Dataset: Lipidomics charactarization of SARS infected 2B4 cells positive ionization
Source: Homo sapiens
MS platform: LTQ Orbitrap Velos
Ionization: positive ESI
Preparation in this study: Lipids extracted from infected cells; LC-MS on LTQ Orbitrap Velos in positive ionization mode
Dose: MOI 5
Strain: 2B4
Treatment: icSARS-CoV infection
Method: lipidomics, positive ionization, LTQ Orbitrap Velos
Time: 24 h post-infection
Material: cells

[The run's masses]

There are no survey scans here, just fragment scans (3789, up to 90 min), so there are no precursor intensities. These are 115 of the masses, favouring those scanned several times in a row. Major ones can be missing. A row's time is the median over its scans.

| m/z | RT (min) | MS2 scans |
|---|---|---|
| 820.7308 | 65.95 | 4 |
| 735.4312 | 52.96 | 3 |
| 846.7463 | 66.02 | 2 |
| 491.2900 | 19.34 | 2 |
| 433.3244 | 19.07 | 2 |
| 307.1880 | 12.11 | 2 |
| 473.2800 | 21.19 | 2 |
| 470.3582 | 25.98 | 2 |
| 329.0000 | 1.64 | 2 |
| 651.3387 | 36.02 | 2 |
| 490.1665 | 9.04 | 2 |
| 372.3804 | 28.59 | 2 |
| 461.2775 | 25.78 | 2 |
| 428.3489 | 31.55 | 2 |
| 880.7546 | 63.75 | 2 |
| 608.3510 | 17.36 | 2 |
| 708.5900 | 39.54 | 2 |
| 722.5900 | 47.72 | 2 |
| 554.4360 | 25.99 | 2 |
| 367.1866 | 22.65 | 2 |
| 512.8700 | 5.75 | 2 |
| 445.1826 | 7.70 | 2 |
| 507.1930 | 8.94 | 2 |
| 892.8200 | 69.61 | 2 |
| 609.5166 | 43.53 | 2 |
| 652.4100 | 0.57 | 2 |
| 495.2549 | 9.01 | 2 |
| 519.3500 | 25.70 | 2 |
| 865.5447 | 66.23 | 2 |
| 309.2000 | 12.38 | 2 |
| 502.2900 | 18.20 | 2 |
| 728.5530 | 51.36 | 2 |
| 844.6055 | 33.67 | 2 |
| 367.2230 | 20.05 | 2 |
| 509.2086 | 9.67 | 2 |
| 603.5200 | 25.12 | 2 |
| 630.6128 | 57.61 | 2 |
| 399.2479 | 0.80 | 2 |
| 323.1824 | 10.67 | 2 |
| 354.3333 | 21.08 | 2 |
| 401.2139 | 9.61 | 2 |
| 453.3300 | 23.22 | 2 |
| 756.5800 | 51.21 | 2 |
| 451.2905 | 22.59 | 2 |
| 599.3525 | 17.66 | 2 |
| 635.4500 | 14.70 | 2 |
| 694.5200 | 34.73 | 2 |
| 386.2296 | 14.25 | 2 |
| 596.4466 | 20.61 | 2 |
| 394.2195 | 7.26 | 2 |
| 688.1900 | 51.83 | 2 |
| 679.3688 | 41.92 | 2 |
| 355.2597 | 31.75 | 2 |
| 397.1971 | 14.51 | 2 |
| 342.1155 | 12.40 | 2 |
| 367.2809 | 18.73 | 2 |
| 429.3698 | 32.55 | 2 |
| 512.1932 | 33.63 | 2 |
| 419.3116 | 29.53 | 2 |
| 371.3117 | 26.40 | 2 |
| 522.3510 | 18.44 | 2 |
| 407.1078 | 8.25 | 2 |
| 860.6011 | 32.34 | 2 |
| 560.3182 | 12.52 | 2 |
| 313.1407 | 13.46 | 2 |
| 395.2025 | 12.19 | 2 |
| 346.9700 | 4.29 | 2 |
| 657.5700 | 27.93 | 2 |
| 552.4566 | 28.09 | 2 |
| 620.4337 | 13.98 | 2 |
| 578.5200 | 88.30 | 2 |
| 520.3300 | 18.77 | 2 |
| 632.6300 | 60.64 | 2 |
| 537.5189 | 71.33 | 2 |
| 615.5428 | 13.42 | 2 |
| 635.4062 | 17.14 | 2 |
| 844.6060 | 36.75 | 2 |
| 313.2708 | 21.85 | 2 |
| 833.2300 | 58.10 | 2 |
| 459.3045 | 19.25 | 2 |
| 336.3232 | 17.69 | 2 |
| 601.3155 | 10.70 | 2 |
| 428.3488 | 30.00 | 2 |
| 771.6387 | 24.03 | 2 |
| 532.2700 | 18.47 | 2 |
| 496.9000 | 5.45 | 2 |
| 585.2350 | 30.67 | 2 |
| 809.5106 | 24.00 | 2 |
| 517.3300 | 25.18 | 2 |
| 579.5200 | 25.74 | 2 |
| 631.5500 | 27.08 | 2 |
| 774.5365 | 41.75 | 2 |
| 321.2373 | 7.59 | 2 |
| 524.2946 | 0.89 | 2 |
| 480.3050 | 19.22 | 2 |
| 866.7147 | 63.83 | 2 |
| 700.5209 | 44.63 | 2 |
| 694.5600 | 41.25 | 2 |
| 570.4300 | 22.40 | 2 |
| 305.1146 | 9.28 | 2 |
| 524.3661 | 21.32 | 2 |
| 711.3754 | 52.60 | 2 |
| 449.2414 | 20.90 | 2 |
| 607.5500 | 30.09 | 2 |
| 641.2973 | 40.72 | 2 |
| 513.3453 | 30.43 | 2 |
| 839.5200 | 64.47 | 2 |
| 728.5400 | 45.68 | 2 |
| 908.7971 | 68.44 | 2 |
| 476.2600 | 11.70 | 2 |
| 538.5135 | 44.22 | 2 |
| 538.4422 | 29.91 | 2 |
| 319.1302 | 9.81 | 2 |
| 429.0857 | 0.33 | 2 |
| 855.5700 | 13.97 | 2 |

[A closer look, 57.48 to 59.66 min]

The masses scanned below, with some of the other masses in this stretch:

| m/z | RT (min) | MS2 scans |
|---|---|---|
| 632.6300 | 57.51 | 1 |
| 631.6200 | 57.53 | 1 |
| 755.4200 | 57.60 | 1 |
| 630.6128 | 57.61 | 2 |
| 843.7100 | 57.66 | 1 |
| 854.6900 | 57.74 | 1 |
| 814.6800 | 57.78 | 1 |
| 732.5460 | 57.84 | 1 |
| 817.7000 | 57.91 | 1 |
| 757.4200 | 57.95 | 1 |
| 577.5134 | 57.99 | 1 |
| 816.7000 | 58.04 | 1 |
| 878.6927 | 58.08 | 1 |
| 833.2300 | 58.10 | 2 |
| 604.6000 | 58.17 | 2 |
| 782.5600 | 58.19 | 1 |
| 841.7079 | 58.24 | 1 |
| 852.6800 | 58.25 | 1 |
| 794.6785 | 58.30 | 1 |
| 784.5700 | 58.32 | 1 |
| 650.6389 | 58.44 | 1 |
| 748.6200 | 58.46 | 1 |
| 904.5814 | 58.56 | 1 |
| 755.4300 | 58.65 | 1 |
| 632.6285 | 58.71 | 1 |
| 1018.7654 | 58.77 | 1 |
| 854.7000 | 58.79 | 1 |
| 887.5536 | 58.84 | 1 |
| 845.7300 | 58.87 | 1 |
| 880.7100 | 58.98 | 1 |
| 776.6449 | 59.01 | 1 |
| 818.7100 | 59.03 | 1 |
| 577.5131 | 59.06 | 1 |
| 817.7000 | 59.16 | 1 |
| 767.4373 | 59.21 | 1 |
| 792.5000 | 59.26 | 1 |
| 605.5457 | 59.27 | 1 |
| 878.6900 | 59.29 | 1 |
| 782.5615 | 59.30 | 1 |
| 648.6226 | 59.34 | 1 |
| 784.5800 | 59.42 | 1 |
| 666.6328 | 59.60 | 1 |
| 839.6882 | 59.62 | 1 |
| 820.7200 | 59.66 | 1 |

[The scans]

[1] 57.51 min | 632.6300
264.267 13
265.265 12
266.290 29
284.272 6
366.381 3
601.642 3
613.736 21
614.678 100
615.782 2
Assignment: Reads as inorganic or metal-containing ion.

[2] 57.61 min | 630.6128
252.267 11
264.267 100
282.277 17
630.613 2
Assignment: Lipid: Cer 18:1;O2/24:1 (C42H81NO3, [M+H-H2O]+).
Fragment ions:
m/z 252.267 C17H34N+
m/z 264.267 C18H34N+
m/z 282.277 C18H36NO+
m/z 630.613 C42H80NO2+ precursor

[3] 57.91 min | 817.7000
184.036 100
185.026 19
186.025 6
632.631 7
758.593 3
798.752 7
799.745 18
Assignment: Best ion formula, uncertain: C47H96N2O6P+. What was isolated is the M+2 isotope of that ion.

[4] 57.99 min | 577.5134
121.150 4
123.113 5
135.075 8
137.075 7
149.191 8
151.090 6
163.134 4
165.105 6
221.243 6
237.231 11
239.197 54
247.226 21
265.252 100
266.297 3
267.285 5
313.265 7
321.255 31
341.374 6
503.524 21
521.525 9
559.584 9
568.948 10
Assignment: Best ion formula, uncertain: C37H69O4+.

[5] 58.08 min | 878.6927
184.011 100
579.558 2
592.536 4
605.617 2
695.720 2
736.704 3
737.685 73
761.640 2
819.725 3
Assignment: Best ion formula, uncertain: C52H97NO7P+.
Fragment ions:
m/z 592.536 C34H75NO4P+
m/z 737.685 C47H94O3P+

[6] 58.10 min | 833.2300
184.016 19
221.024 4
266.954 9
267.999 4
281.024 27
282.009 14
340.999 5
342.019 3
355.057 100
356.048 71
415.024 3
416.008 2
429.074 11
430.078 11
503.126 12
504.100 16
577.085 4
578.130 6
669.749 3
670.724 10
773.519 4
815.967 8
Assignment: Reads as siloxane background ion. This scan alone may not settle the call.

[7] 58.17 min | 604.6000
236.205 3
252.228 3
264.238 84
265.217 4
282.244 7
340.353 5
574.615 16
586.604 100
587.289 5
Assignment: Composition C40H78NO2+; not identified further. This scan alone may not settle the call. Much of the strong signal is not assigned to this ion.

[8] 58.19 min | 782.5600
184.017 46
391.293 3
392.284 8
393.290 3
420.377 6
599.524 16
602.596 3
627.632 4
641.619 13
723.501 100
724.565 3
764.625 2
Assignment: Composition C42H82NNaO8P+; not identified further. This scan alone may not settle the call.

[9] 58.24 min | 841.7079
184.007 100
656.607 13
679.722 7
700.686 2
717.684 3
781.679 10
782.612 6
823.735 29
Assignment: Best ion formula, uncertain: C49H98N2O6P+. This scan alone may not settle the call.

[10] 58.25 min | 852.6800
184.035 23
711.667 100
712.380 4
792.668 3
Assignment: Best ion formula, uncertain: C50H95NO7P+. This scan alone may not settle the call.

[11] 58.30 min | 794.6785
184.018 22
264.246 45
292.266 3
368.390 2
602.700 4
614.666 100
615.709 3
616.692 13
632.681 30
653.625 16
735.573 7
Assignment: Probably HexCer 42:1;O2, C48H93NO8, as [M+H-H2O]+. This scan alone may not settle the call.

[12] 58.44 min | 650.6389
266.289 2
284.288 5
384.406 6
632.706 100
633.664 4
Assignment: Best ion formula, uncertain: C42H84NO3+. This scan alone may not settle the call. Much of the strong signal is not assigned to this ion.

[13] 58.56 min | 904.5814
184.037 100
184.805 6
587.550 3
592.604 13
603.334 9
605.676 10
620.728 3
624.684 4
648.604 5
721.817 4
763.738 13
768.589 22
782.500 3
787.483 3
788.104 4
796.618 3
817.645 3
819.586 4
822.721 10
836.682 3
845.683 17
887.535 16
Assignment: Best ion formula, uncertain: C47H87NO13P+. This scan alone may not settle the call.

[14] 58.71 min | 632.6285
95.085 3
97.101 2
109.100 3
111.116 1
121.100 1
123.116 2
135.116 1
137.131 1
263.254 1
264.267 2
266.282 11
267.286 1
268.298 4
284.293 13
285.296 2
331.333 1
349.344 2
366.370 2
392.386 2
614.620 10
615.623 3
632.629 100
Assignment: Composition C42H82NO2+; not identified further.
Fragment ions:
m/z 95.085 C7H11+
m/z 97.101 C7H13+
m/z 109.100 C8H13+
m/z 111.116 C8H15+
m/z 121.100 C9H13+
m/z 123.116 C9H15+
m/z 135.116 C10H15+
m/z 137.131 C10H17+
m/z 264.267 C18H34N+
m/z 266.282 C18H36N+
m/z 268.298 C18H38N+
m/z 284.293 C18H38NO+
m/z 331.333 C24H43+
m/z 349.344 C24H45O+
m/z 366.370 C24H48NO+
m/z 392.386 C26H50NO+
m/z 614.620 C42H80NO+ (H2O lost)
m/z 632.629 C42H82NO2+ precursor

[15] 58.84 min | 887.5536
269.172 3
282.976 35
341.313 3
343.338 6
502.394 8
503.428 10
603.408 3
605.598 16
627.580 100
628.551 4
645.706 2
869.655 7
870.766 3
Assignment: Likely formula C45H85O13P ([M+Na]+, ion C45H85NaO13P+). Likely class: Glycerophospholipids. This scan alone may not settle the call.
Fragment ions:
m/z 503.428 C29H59O6+
m/z 605.598 C44H77+

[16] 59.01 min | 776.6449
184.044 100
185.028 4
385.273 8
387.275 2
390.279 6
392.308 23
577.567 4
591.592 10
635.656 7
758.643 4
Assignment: Best ion formula, uncertain: C44H91NO7P+.

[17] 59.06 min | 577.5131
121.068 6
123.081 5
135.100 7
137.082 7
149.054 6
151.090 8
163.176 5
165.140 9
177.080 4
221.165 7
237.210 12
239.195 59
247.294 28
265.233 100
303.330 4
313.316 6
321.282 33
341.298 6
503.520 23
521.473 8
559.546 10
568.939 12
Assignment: Composition C37H69O4+; not identified further. This scan alone may not settle the call.

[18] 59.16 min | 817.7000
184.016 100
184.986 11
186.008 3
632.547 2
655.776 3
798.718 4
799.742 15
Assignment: Best ion formula, uncertain: C47H96N2O6P+. What was isolated is the M+2 isotope of that ion.

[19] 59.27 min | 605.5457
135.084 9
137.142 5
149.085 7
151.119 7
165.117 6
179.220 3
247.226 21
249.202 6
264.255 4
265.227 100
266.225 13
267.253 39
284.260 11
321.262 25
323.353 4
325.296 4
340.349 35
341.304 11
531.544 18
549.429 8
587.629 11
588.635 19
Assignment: Best ion formula, uncertain: C39H73O4+.

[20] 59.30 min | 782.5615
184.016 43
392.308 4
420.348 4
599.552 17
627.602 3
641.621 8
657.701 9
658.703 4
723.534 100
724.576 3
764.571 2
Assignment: Best ion formula, uncertain: C42H82NNaO8P+. This scan alone may not settle the call.

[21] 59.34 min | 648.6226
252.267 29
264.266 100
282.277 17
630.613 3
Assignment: Lipid: Cer 18:1;O2/24:1 (C42H81NO3, [M+H]+).
Fragment ions:
m/z 252.267 C17H34N+
m/z 264.266 C18H34N+
m/z 282.277 C18H36NO+

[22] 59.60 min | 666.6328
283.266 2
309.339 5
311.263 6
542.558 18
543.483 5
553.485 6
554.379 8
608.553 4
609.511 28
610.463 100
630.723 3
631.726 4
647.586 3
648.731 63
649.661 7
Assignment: Best ion formula, uncertain: C42H84NO4+. Much of the strong signal is not assigned to this ion.

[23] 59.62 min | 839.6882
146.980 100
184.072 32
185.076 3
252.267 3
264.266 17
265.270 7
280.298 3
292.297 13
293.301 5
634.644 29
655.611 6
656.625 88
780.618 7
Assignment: Likely formula C47H97N2O6P ([M+Na]+, ion C47H97N2NaO6P+). Likely class: Sphingolipids.
Fragment ions:
m/z 146.980 C2H5NaO4P+
m/z 264.266 C18H34N+
m/z 292.297 C20H38N+
m/z 634.644 C42H84NO2+
m/z 656.625 C42H83NNaO2+
m/z 780.618 C44H88NNaO6P+ (C3H9N lost)

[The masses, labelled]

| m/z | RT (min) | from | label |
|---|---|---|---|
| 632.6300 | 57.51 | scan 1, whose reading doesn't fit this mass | unknown |
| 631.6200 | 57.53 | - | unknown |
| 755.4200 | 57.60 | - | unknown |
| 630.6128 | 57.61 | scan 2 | Cer 18:1;O2/24:1, C42H81NO3 [M+H-H2O]+ |
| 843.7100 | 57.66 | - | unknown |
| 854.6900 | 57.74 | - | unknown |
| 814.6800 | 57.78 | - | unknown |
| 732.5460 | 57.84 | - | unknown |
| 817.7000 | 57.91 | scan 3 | perhaps an isotope peak of C47H96N2O6P+ |
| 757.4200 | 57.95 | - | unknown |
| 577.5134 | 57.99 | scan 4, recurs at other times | tentatively C37H69O4+ (perhaps background, or a peak's tail) |
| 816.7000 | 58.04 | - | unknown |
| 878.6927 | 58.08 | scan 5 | tentatively C52H97NO7P+ |
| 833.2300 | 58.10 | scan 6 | probably a siloxane background ion |
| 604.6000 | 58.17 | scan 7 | probably C40H78NO2+ (the spectrum may be mixed) |
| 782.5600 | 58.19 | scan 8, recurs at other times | probably C42H82NNaO8P+ (perhaps background, or a peak's tail) |
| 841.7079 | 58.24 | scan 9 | tentatively C49H98N2O6P+ |
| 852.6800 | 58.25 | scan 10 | tentatively C50H95NO7P+ |
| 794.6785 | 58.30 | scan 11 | likely HexCer 42:1;O2, C48H93NO8 [M+H-H2O]+ |
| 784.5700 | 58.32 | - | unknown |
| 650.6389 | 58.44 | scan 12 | tentatively C42H84NO3+ (the spectrum may be mixed) |
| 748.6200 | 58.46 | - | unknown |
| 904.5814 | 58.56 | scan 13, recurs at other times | tentatively C47H87NO13P+ (perhaps background, or a peak's tail) |
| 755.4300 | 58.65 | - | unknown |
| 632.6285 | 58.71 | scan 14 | C42H82NO2+ |
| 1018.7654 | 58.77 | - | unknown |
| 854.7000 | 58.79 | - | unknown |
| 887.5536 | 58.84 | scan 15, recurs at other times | probably C45H85O13P [M+Na]+ (perhaps background, or a peak's tail) |
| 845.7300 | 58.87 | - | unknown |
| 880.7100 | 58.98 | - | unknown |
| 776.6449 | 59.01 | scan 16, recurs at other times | tentatively C44H91NO7P+ (perhaps background, or a peak's tail) |
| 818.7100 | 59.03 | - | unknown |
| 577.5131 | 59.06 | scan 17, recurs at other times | probably C37H69O4+ (perhaps background, or a peak's tail) |
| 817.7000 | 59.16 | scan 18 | perhaps an isotope peak of C47H96N2O6P+ |
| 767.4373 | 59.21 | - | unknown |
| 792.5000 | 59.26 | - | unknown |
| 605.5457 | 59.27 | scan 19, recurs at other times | tentatively C39H73O4+ (perhaps background, or a peak's tail) |
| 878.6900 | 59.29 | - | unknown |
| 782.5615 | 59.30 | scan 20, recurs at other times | tentatively C42H82NNaO8P+ (perhaps background, or a peak's tail) |
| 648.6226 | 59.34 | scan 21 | Cer 18:1;O2/24:1, C42H81NO3 [M+H]+ |
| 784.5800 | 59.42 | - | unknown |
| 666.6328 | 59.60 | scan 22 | tentatively C42H84NO4+ (the spectrum may be mixed) |
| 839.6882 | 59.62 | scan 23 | probably C47H97N2O6P [M+Na]+ |
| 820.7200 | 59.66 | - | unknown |